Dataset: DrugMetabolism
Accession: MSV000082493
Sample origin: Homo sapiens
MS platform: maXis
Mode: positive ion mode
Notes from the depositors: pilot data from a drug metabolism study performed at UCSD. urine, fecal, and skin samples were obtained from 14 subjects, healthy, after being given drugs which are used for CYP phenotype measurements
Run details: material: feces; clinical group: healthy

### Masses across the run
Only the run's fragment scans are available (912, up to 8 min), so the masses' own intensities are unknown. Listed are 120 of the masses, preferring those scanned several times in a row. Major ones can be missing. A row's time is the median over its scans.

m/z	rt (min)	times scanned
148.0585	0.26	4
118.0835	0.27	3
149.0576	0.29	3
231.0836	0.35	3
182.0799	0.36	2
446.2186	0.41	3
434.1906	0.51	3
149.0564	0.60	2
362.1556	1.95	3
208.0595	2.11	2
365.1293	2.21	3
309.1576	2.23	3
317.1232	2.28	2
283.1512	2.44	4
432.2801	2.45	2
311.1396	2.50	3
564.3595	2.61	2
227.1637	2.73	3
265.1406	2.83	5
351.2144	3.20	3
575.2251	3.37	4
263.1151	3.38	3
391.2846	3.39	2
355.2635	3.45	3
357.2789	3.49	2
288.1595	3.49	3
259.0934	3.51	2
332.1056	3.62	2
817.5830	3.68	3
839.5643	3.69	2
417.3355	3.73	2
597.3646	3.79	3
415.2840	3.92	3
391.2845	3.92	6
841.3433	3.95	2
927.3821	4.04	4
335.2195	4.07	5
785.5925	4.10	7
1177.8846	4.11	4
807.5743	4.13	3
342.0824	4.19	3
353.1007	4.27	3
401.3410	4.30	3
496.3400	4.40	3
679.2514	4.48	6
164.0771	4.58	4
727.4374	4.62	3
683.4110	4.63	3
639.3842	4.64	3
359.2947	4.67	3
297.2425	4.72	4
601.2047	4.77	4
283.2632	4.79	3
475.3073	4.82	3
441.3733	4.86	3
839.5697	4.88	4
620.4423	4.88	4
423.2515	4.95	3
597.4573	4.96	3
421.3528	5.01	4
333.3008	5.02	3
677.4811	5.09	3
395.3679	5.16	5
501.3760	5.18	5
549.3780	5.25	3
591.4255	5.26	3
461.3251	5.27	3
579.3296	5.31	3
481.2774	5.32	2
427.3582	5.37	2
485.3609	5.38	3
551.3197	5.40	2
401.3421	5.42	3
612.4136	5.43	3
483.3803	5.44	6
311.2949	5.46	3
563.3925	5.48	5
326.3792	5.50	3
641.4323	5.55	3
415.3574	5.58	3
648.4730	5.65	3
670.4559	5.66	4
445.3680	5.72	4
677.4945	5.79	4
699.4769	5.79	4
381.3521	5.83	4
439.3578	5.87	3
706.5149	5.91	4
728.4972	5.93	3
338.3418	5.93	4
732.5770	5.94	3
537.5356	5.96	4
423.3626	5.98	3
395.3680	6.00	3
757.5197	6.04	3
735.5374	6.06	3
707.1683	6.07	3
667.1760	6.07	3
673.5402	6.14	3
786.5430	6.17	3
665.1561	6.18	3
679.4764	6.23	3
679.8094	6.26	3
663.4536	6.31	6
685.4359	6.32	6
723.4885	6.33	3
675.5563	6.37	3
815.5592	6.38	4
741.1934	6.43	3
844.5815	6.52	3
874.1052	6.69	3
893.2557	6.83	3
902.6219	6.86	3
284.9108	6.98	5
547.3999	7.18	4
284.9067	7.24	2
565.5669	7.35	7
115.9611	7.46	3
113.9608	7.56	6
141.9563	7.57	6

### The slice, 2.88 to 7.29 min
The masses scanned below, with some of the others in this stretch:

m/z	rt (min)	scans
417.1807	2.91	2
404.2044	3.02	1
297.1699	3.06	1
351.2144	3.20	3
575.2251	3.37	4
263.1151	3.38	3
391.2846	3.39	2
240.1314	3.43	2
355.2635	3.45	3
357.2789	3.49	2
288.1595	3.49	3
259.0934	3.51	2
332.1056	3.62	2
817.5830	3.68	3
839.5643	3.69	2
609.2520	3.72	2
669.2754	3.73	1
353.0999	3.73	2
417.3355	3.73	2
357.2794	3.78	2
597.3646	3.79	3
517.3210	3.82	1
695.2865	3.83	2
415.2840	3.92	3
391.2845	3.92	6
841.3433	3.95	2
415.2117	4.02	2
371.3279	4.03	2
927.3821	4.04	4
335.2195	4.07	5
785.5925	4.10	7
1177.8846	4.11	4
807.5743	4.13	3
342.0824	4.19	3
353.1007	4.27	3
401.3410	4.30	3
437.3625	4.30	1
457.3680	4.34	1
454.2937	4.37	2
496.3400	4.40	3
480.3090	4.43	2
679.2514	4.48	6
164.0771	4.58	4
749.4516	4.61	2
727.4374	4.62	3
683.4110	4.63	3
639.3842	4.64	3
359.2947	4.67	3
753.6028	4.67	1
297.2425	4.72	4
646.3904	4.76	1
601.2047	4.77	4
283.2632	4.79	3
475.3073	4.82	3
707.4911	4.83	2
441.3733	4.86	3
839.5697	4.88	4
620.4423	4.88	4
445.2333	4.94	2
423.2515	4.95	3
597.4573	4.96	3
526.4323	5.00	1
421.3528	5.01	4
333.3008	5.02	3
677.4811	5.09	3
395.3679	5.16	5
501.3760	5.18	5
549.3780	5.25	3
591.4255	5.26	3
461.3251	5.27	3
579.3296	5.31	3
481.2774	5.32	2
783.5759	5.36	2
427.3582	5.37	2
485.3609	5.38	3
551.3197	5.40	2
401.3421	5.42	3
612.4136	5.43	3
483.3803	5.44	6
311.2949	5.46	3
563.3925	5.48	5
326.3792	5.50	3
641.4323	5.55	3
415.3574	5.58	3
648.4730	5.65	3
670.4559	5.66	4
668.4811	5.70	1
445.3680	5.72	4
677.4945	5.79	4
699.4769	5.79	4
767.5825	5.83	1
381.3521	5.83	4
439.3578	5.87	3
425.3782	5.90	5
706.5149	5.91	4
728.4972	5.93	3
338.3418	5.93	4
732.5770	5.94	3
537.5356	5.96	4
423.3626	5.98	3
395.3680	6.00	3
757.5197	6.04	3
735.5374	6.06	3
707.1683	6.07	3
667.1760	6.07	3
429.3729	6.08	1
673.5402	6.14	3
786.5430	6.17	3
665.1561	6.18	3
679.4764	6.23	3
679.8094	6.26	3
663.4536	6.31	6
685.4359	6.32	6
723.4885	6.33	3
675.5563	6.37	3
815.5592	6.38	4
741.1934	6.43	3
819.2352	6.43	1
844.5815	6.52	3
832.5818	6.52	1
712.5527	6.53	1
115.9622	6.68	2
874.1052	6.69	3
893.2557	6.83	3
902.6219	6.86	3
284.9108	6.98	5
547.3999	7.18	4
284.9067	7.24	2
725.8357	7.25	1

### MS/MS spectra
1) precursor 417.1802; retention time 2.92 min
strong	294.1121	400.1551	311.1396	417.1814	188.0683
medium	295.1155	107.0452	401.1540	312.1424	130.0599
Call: C25H25N2O4+; most likely C25H24N2O4 as [M+H]+. No structure assigned.
Peak formulas, by exact mass:
417.1814 C25H25N2O4+ precursor
400.1551 C25H22NO4+ (loss of NH3)
294.1121 C18H16NO3+
188.0683 C11H10NO2+
107.0452 C2H7N2O3+

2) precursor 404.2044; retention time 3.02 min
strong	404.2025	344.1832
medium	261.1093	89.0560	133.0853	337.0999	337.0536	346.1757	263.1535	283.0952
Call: Mass differences fit C2H4O2 to 344.1832. Formula: undetermined. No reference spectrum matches.

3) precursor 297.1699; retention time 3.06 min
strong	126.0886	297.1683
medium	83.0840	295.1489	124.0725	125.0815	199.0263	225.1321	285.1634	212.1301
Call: Low-mass fragments fit 83.0840 C6H11+. Candidate ion formulas, none certain: C17H21N4O+, score 0.16. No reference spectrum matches.

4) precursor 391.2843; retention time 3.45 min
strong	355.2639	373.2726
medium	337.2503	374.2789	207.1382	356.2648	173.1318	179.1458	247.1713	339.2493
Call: C24H38O4, [M+H]+: 3a,7k-chenodeoxy-cholic-acid or an isomer (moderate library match). C(CC(C)C1CCC2C3C(=O)CC4CC(O)CCC4(C)C3CCC12C)C(=O)O. Class: Lipids and lipid-like molecules / Steroids and steroid derivatives.
Peak formulas, by exact mass:
373.2726 C24H37O3+ (loss of H2O)
355.2639 C24H35O2+ (loss of 2 H2O)
337.2503 C24H33O+ (loss of 3 H2O)
207.1382 C13H19O2+
173.1318 C13H17+

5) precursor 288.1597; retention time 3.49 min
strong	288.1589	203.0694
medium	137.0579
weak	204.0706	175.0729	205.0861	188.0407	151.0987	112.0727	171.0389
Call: Composition C17H22NO3+; not identified further.
Peak formulas, by exact mass:
288.1589 C17H22NO3+ precursor
203.0694 C12H11O3+ (loss of C5H11N)
175.0729 C11H11O2+
137.0579 C8H9O2+

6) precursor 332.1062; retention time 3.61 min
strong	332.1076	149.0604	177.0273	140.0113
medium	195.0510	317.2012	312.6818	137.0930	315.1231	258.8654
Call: Tentative composition C12H24NNaO4PS+. This ion alone may not settle the call.

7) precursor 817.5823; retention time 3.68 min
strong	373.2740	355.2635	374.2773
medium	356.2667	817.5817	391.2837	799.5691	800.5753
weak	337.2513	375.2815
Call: Composition C48H81O10+; not identified further. Likely class: Steroids and steroid derivatives.
Peak formulas, by exact mass:
817.5817 C48H81O10+ precursor
799.5691 C48H79O9+ (loss of H2O)
391.2837 C24H39O4+
373.2740 C24H37O3+
355.2635 C24H35O2+

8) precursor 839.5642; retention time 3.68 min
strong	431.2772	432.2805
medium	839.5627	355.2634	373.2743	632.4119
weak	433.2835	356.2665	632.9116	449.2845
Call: Composition C48H80NaO10+; not identified further. Likely class: Steroids and steroid derivatives.
Peak formulas, by exact mass:
839.5627 C48H80NaO10+ precursor
373.2743 C24H37O3+
355.2634 C24H35O2+

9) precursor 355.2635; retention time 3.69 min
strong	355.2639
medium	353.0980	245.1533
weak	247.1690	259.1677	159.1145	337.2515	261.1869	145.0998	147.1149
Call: C24H35O2+; most likely C24H38O4 as [M+H-2H2O]+. No structure assigned.
Peak formulas, by exact mass:
355.2639 C24H35O2+ precursor
337.2515 C24H33O+ (loss of H2O)
259.1677 C17H23O2+ (loss of C7H12)
247.1690 C16H23O2+
245.1533 C16H21O2+
159.1145 C12H15+
147.1149 C11H15+
145.0998 C11H13+

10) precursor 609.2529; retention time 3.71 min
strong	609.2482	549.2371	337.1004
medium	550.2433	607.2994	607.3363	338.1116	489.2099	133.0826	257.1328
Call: Tentative composition C28H42NaO13+. This scan alone may not settle the call.

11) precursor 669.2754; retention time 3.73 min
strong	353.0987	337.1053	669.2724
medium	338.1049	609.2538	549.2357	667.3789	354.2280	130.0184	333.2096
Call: Level 4: C36H39F3N2O7 | [M+H]+.
Peak formulas, by exact mass:
669.2724 C36H40F3N2O7+ precursor
609.2538 C34H36F3N2O5+ (loss of C2H4O2)

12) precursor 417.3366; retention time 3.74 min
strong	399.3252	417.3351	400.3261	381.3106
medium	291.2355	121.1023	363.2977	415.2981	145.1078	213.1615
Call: Composition C27H45O3+; not identified further.

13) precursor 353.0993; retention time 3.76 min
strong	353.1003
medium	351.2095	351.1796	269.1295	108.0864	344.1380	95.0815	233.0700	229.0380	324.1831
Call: Tentative composition C18H18NaO6+. This ion alone may not settle the call.

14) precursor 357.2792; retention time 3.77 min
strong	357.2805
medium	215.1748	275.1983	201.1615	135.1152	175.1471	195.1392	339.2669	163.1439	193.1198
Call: Tentative composition C24H37O2+.
Peak formulas, by exact mass:
357.2805 C24H37O2+ precursor
339.2669 C24H35O+ (loss of H2O)
275.1983 C18H27O2+ (loss of C6H10)
201.1615 C15H21+
195.1392 C12H19O2+
193.1198 C12H17O2+
175.1471 C13H19+
135.1152 C10H15+

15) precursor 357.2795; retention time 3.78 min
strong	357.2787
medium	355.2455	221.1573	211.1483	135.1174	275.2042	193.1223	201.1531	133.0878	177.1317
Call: Tentative composition C24H37O2+. This scan alone may not settle the call.

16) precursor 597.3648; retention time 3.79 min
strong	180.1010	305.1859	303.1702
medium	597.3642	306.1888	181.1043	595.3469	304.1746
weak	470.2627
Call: [M+H]+ of C33H48N4O6; best candidate, uncertain: Stercobilinogen, CCC1C(=O)NC(Cc2[nH]c(Cc3[nH]c(CC4NC(=O)C(C)C4CC)c(C)c3CCC(=O)O)c(CCC(=O)O)c2C)C1C.
Chance of each structure for C33H48N4O6 [M+H]+:
Stercobilinogen, CCC1C(=O)NC(Cc2[nH]c(Cc3[nH]c(CC4NC(=O)C(C)C4CC)c(C)c3CCC(=O)O)c(CCC(=O)O)c2C)C1C (0.55)
none of these (0.45)
Peak formulas, by exact mass:
597.3642 C33H49N4O6+ precursor
180.1010 C10H14NO2+

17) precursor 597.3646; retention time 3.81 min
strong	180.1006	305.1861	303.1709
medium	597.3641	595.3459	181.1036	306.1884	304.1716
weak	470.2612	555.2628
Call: [M+H]+ of C33H48N4O6; best candidate, uncertain: Stercobilinogen, CCC1C(=O)NC(Cc2[nH]c(Cc3[nH]c(CC4NC(=O)C(C)C4CC)c(C)c3CCC(=O)O)c(CCC(=O)O)c2C)C1C. Likely class: Tetrapyrroles and derivatives.
Chance of each structure for C33H48N4O6 [M+H]+:
Stercobilinogen, CCC1C(=O)NC(Cc2[nH]c(Cc3[nH]c(CC4NC(=O)C(C)C4CC)c(C)c3CCC(=O)O)c(CCC(=O)O)c2C)C1C (0.55)
none of these (0.45)
Peak formulas, by exact mass:
597.3641 C33H49N4O6+ precursor
470.2612 C26H36N3O5+
180.1006 C10H14NO2+

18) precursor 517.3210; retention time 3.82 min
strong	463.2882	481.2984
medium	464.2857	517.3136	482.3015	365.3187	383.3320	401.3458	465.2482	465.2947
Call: C27H49O7S+; most likely C27H48O7S as [M+H]+. No structure assigned. Likely class: Steroids and steroid derivatives.
Peak formulas, by exact mass:
517.3136 C27H49O7S+ precursor
481.2984 C27H45O5S+ (loss of 2 H2O)
463.2882 C27H43O4S+ (loss of 3 H2O)
401.3458 C24H49O2S+
383.3320 C24H47OS+
365.3187 C24H45S+

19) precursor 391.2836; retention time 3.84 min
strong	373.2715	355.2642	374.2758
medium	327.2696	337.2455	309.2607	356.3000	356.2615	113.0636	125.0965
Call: Composition C24H39O4+; not identified further.
Peak formulas, by exact mass:
373.2715 C24H37O3+ (loss of H2O)
355.2642 C24H35O2+ (loss of 2 H2O)
327.2696 C23H35O+ (loss of CH2O2 + H2O)
125.0965 C8H13O+

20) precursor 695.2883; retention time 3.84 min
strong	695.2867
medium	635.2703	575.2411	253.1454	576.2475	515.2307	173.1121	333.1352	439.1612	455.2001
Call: Tentative composition C32H48NaO15+. This scan alone may not settle the call.
Peak formulas, by exact mass:
695.2867 C32H48NaO15+ precursor
455.2001 C24H32NaO7+

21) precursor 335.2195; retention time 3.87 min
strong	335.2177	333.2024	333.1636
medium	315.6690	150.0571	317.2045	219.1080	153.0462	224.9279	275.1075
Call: Tentative composition C20H31O4+. This scan alone may not settle the call.

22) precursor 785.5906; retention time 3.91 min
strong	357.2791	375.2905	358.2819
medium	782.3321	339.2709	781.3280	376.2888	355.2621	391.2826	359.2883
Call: Composition C48H81O8+; not identified further.
Peak formulas, by exact mass:
391.2826 C24H39O4+
375.2905 C24H39O3+
357.2791 C24H37O2+
355.2621 C24H35O2+

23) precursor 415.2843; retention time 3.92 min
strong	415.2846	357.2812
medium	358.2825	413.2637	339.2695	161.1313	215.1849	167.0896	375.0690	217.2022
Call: Composition C24H40NaO4+; not identified further. This scan alone may not settle the call.

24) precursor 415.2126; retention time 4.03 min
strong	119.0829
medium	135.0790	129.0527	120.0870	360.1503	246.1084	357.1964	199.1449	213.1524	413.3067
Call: C24H31O6+; most likely C24H30O6 as [M+H]+. No structure assigned. Much of the strong signal is not assigned to this ion.

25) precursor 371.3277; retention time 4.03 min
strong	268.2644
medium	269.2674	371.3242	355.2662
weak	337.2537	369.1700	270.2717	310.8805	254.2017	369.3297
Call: Composition C21H43N2O3+; not identified further.
Peak formulas, by exact mass:
371.3242 C21H43N2O3+ precursor
268.2644 C17H34NO+

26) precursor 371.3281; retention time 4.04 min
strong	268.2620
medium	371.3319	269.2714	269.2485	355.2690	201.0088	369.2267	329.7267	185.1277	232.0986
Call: Composition C21H43N2O3+; not identified further. This scan alone may not settle the call.
Peak formulas, by exact mass:
269.2485 C17H33O2+
268.2620 C17H34NO+
185.1277 C9H17N2O2+

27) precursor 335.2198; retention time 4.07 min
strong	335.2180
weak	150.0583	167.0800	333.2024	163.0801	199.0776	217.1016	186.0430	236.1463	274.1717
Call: Tentative composition C18H32NaO4+. This scan alone may not settle the call.

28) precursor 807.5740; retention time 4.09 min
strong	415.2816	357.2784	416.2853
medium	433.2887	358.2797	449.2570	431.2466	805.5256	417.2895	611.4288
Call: Composition C48H80NaO8+; not identified further.

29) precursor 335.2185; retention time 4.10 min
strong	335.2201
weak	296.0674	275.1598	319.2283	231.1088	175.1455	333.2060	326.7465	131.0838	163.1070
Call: Tentative composition C18H32NaO4+. This scan alone may not settle the call.

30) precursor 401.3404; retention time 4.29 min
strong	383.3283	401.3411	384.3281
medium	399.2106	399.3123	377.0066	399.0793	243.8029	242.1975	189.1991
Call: Tentative composition C27H45O2+.
Chance of each structure for C27H44O2 [M+H]+:
alfacalcidol, C=C1C(=CC=C2CCCC3(C)C2CCC3C(C)CCCC(C)C)CC(O)CC1O (0.34)
cholesta-5,7-dien-3beta,25-diol, CC(CCCC(C)(C)O)C1CCC2C3=CC=C4CC(O)CCC4(C)C3CCC21C (0.07)
cholesta-5,7-dien-3beta,4beta-diol, CC(C)CCCC(C)C1CCC2C3=CC=C4C(O)C(O)CCC4(C)C3CCC21C (0.06)
none of these (0.53)
Peak formulas, by exact mass:
401.3411 C27H45O2+ precursor
383.3283 C27H43O+ (loss of H2O)

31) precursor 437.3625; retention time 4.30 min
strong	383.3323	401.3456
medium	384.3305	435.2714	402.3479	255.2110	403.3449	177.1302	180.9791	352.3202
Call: Composition C27H49O4+; not identified further. Likely class: Steroids and steroid derivatives.
Peak formulas, by exact mass:
383.3323 C27H43O+ (loss of 3 H2O)

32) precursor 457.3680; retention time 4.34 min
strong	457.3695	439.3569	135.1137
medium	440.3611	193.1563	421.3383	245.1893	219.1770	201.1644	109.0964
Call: Composition C30H49O3+; not identified further.
Peak formulas, by exact mass:
457.3695 C30H49O3+ precursor
439.3569 C30H47O2+ (loss of H2O)
245.1893 C17H25O+
201.1644 C15H21+
193.1563 C13H21O+

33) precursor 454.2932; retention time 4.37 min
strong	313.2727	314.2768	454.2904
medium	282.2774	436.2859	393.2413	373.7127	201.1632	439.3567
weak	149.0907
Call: Level 3: LPE 16:0 | C21H44NO7P | [M+H]+. The spectrum gives chain length, not branching or attachment site.
Peak formulas, by exact mass:
454.2904 C21H45NO7P+ precursor
393.2413 C19H38O6P+ (loss of C2H7NO)
313.2727 C19H37O3+
282.2774 C18H36NO+
201.1632 C15H21+

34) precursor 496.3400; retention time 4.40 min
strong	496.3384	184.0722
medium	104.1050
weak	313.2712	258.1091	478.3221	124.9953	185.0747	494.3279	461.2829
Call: Composition C24H51NO7P+; not identified further. Likely class: Glycerophospholipids.
Peak formulas, by exact mass:
496.3384 C24H51NO7P+ precursor
478.3221 C24H49NO6P+ (loss of H2O)
313.2712 C19H37O3+
184.0722 C5H15NO4P+
104.1050 C5H14NO+

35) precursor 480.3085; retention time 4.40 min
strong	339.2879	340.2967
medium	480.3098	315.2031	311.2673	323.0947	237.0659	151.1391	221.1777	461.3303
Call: Lipid: LPE 18:1 (C23H46NO7P, [M+H]+). Double-bond position and branching are not determined.
Peak formulas, by exact mass:
480.3098 C23H47NO7P+ precursor
339.2879 C21H39O3+
237.0659 C12H14O3P+

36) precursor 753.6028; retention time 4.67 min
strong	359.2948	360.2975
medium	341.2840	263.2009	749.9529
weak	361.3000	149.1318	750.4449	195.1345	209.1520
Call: Composition C48H81O6+; not identified further. Likely class: Steroids and steroid derivatives.
Peak formulas, by exact mass:
359.2948 C24H39O2+
341.2840 C24H37O+
263.2009 C17H27O2+

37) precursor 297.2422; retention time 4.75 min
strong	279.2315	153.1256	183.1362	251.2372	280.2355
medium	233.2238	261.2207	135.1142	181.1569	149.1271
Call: C18H33O3+; most likely C18H32O3 as [M+H]+. No structure assigned.
Peak formulas, by exact mass:
279.2315 C18H31O2+ (loss of H2O)
261.2207 C18H29O+ (loss of 2 H2O)
251.2372 C17H31O+ (loss of CH2O2)
233.2238 C17H29+ (loss of CH2O2 + H2O)
183.1362 C11H19O2+
181.1569 C12H21O+
153.1256 C10H17O+

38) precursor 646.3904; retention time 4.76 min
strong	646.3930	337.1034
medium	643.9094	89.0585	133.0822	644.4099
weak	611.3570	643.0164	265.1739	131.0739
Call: Low-mass fragments fit 89.0585 C4H9O2+. Formula: undetermined. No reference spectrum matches.

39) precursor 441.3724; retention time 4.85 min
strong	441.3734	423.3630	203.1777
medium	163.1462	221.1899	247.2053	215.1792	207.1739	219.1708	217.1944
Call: Composition C30H49O2+; not identified further.
Peak formulas, by exact mass:
441.3734 C30H49O2+ precursor
423.3630 C30H47O+ (loss of H2O)
247.2053 C17H27O+
221.1899 C15H25O+
217.1944 C16H25+
215.1792 C16H23+
207.1739 C14H23O+
203.1777 C15H23+
163.1462 C12H19+

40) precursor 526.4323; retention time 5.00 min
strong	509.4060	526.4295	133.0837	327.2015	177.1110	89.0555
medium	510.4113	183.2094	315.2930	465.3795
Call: C27H60NO8+; most likely C27H56O8 as [M+NH4]+. No structure assigned. Likely class: Organooxygen compounds.
Chance of each structure for C27H56O8 [M+NH4]+:
CCCCCCCCCCCCCOCCOCCOCCOCCOCCOCCOCCO (0.23)
CC(C)CCCCCCCCCCOCCOCCOCCOCCOCCOCCOCCO (0.16)
none of these (0.61)
Peak formulas, by exact mass:
526.4295 C27H60NO8+ precursor
509.4060 C27H57O8+ (loss of NH3)
465.3795 C25H53O7+ (loss of C2H7NO)
327.2015 C14H31O8+
183.2094 C13H27+

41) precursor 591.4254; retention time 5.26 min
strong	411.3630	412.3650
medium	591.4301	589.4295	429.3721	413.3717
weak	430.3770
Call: C35H59O7+; most likely C35H58O7 as [M+H]+. No structure assigned.
Chance of each structure for C35H58O7 [M+H]+:
CCC(CCC(C)C1CCC2C3C(=O)C=C4CC(OC5OC(CO)C(O)C(O)C5O)CCC4(C)C3CCC12C)C(C)C (0.47)
none of these (0.53)
Peak formulas, by exact mass:
429.3721 C29H49O2+
413.3717 C29H49O+
411.3630 C29H47O+

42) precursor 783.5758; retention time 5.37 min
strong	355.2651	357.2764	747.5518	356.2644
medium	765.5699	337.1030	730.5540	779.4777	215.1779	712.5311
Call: Tentative composition C48H79O8+.
Chance of each structure for C48H78O8 [M+H]+:
CC(CCC(=O)OC1CCC2(C)C(C1)CC(O)C1C2CC(O)C2(C)C(C(C)CCC(=O)O)CCC12)C1CCC2C3CCC4CC(O)CCC4(C)C3CC(O)C12C (0.15)
CC(CCC(=O)O)C1CCC2C3C(O)CC4CC(O)(C(CC(=O)O)C(C)C5CCC6C7C(O)CC8CC(O)CCC8(C)C7CCC56C)CCC4(C)C3CCC12C (0.05)
none of these (0.80)
Peak formulas, by exact mass:
765.5699 C48H77O7+ (loss of H2O)
747.5518 C48H75O6+ (loss of 2 H2O)
357.2764 C24H37O2+
355.2651 C24H35O2+
215.1779 C16H23+

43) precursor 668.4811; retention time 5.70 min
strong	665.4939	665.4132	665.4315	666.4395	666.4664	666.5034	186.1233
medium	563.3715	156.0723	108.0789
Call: Formula: undetermined. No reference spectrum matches.

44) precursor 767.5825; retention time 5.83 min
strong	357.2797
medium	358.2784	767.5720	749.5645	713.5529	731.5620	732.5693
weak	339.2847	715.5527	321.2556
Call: [M+H]+ of C48H78O7; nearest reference CC(CCC(=O)OC(=O)CCC(C)C1CCC2C3C(O)CC4CC(O)CCC4(C)C3CCC12C)C1CCC2C3C(O)CC4CC(O)CCC4(C)C3CCC12C, or a close isomer. Ambiguous: CC(CCC(=O)O)C1CCC2C3C(O)CC4CC(OC(=O)CCC(C)C5CCC6C7CCC8CC(O)CCC8(C)C7CC(O)C56C)CCC4(C)C3CCC12C fits too.
Peak formulas, by exact mass:
767.5720 C48H79O7+ precursor
749.5645 C48H77O6+ (loss of H2O)
731.5620 C48H75O5+ (loss of 2 H2O)
713.5529 C48H73O4+ (loss of 3 H2O)
357.2797 C24H37O2+
321.2556 C24H33+

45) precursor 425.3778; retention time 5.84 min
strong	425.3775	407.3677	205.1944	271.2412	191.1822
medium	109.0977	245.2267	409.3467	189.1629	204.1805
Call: Composition C30H49O+; not identified further.
Peak formulas, by exact mass:
425.3775 C30H49O+ precursor
409.3467 C29H45O+ (loss of CH4)
407.3677 C30H47+ (loss of H2O)
271.2412 C20H31+
245.2267 C18H29+
205.1944 C15H25+
189.1629 C14H21+

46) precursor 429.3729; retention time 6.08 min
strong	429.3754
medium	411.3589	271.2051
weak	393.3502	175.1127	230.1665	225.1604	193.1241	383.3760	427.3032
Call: Composition C29H49O2+; not identified further.
Peak formulas, by exact mass:
429.3754 C29H49O2+ precursor
411.3589 C29H47O+ (loss of H2O)
393.3502 C29H45+ (loss of 2 H2O)
271.2051 C19H27O+
225.1604 C17H21+
175.1127 C12H15O+

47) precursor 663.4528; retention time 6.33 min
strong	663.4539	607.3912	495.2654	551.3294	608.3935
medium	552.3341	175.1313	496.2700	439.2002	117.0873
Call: Formula C42H63O4P, ion [M+H]+. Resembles Tris(2,4-di-tert-butylphenyl)phosphate (O(c1ccc(C(C)(C)C)cc1C(C)(C)C)P(=O)(Oc1ccc(C(C)(C)C)cc1C(C)(C)C)Oc1ccc(C(C)(C)C)cc1C(C)(C)C) but not peak for peak; possibly an isomer.
Peak formulas, by exact mass:
663.4539 C42H64O4P+ precursor
607.3912 C38H56O4P+ (loss of C4H8)
551.3294 C34H48O4P+
495.2654 C30H40O4P+
439.2002 C26H32O4P+

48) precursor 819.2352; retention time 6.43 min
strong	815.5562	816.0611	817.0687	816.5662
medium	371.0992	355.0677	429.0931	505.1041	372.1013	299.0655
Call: Likely siloxane background ion. This scan alone may not settle the call.

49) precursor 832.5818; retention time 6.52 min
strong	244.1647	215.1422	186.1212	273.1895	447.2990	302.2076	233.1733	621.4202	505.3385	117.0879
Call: Tentatively the lipid PC 40:7 (C48H82NO8P, [M+H]+). This scan alone may not settle the call.
Peak formulas, by exact mass:
505.3385 C30H50O4P+
233.1733 C12H25O4+
215.1422 C15H19O+

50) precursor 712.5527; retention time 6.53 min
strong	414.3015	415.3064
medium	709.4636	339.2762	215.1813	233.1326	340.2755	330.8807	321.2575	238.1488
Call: Tentative composition C44H74NO6+.
Chance of each structure for C44H73NO6 [M+H]+:
CCCCCC=CCC=CCCCCCCCC(=O)OC1CCC2(C)C(CCC3C2CC(O)C2(C)C(C(C)CCC(=O)NCC(=O)O)CCC32)C1 (0.22)
none of these (0.78)
Peak formulas, by exact mass:
414.3015 C26H40NO3+
321.2575 C24H33+
233.1326 C18H17+

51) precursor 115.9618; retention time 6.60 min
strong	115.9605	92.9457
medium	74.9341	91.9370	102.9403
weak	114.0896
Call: Likely inorganic or metal-containing ion. This scan alone may not settle the call.

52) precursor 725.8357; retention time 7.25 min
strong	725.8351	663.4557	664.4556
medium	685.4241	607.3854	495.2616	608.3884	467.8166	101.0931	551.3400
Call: Formula: undetermined. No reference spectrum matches.

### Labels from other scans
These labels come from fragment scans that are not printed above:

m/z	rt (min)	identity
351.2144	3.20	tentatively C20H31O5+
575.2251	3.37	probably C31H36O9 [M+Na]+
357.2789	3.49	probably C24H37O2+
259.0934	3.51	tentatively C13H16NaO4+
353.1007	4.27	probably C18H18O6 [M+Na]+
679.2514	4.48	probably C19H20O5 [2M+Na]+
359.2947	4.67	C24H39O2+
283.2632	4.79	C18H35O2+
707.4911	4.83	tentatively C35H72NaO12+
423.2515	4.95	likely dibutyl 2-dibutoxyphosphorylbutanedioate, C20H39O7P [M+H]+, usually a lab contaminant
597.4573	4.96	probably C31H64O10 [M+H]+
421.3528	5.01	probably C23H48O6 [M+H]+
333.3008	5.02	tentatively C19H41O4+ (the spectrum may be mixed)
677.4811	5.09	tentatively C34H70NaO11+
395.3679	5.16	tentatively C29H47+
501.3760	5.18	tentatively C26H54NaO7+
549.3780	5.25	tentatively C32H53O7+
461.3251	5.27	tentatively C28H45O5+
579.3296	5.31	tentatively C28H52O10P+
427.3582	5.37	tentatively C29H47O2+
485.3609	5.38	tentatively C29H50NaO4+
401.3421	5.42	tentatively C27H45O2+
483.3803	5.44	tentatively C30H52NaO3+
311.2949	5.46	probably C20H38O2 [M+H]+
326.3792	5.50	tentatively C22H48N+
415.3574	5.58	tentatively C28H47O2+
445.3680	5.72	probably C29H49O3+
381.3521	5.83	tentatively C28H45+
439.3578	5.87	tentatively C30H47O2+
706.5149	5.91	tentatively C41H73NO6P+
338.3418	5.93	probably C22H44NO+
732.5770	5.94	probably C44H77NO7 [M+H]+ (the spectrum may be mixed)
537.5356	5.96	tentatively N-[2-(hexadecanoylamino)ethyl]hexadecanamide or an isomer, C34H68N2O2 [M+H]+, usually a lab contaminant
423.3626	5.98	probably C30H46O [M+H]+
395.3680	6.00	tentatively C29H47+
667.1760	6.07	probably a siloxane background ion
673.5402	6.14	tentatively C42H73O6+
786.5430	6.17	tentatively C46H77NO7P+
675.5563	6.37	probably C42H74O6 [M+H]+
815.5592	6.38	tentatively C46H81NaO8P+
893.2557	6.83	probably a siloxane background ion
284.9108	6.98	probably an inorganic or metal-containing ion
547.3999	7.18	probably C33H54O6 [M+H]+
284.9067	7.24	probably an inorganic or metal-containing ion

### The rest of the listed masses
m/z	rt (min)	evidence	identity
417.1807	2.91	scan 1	probably C25H24N2O4 [M+H]+
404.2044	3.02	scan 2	unknown
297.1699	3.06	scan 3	unknown
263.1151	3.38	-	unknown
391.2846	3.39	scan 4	tentatively 3a,7k-chenodeoxy-cholic-acid or an isomer, C24H38O4 [M+H]+
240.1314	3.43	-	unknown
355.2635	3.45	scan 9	probably C24H38O4 [M+H-2H2O]+
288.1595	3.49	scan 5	C17H22NO3+
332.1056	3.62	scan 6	tentatively C12H24NNaO4PS+
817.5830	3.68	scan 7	C48H81O10+
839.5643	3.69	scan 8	C48H80NaO10+
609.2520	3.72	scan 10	tentatively C28H42NaO13+
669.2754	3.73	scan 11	probably C36H39F3N2O7 [M+H]+
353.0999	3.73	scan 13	tentatively C18H18NaO6+
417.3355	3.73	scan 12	probably C27H45O3+
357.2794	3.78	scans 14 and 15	tentatively C24H37O2+
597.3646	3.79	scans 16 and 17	tentatively Stercobilinogen, C33H48N4O6 [M+H]+
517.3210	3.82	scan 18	probably C27H48O7S [M+H]+
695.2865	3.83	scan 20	tentatively C32H48NaO15+
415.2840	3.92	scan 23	probably C24H40NaO4+
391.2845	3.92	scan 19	C24H39O4+
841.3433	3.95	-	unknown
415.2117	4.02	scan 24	probably C24H30O6 [M+H]+ (the spectrum may be mixed)
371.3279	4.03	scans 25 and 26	C21H43N2O3+
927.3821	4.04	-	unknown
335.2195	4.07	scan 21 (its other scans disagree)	tentatively C20H31O4+
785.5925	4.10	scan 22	C48H81O8+
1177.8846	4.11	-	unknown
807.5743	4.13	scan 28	C48H80NaO8+
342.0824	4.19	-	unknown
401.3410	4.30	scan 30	tentatively C27H45O2+
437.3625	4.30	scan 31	C27H49O4+
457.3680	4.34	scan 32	C30H49O3+
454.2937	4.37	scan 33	LPE 16:0, C21H44NO7P [M+H]+
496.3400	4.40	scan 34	C24H51NO7P+
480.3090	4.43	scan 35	LPE 18:1, C23H46NO7P [M+H]+
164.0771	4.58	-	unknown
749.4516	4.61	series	probably an ethoxylated polymer, in a series with steps of C2H4O
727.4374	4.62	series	probably an ethoxylated polymer, in a series with steps of C2H4O
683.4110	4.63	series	probably an ethoxylated polymer, in a series with steps of C2H4O
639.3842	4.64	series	probably an ethoxylated polymer, in a series with steps of C2H4O
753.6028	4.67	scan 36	C48H81O6+
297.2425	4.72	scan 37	probably C18H32O3 [M+H]+
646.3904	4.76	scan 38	unknown
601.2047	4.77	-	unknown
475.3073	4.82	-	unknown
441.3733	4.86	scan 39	C30H49O2+
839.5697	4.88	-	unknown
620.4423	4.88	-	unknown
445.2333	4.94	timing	probably [M+Na]+ of the molecule that gives 423.2515 (likely dibutyl 2-dibutoxyphosphorylbutanedioate), usually a lab contaminant
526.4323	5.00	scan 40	probably C27H56O8 [M+NH4]+
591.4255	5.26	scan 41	probably C35H58O7 [M+H]+
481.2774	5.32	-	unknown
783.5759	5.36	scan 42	tentatively C48H79O8+
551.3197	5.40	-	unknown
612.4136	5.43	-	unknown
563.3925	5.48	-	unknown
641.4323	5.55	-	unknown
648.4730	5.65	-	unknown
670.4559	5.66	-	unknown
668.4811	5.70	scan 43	unknown
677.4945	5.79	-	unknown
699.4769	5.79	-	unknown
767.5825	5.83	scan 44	tentatively CC(CCC(=O)OC(=O)CCC(C)C1CCC2C3C(O)CC4CC(O)CCC4(C)C3CCC12C)C1CCC2C3C(O)CC4CC(O)CCC4(C)C3CCC12C or an isomer, C48H78O7 [M+H]+
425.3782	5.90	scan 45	C30H49O+
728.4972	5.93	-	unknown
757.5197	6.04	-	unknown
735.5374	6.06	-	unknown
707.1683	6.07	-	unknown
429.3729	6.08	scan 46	C29H49O2+
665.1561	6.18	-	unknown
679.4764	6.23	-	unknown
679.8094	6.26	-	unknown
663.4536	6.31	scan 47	tentatively Tris(2,4-di-tert-butylphenyl)phosphate or an isomer, C42H63O4P [M+H]+, usually a lab contaminant
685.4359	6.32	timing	probably [M+Na]+ of the molecule that gives 663.4536 (tentatively Tris(2,4-di-tert-butylphenyl)phosphate or an isomer), usually a lab contaminant
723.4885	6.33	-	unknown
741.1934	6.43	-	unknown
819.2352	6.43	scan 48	probably a siloxane background ion
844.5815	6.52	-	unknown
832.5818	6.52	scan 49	tentatively PC 40:7, C48H82NO8P [M+H]+
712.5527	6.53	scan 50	tentatively C44H74NO6+
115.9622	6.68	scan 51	probably an inorganic or metal-containing ion
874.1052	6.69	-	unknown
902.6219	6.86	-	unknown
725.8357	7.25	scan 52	unknown

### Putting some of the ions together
- At 4.95 min, 2 masses probably come from one molecule, likely dibutyl 2-dibutoxyphosphorylbutanedioate (C20H39O7P), usually a lab contaminant: 423.2515 [M+H]+ and 445.2333 [M+Na]+.
- At 6.31 min, 2 masses probably come from one molecule, tentatively Tris(2,4-di-tert-butylphenyl)phosphate or an isomer (C42H63O4P), usually a lab contaminant: 663.4536 [M+H]+ and 685.4359 [M+Na]+.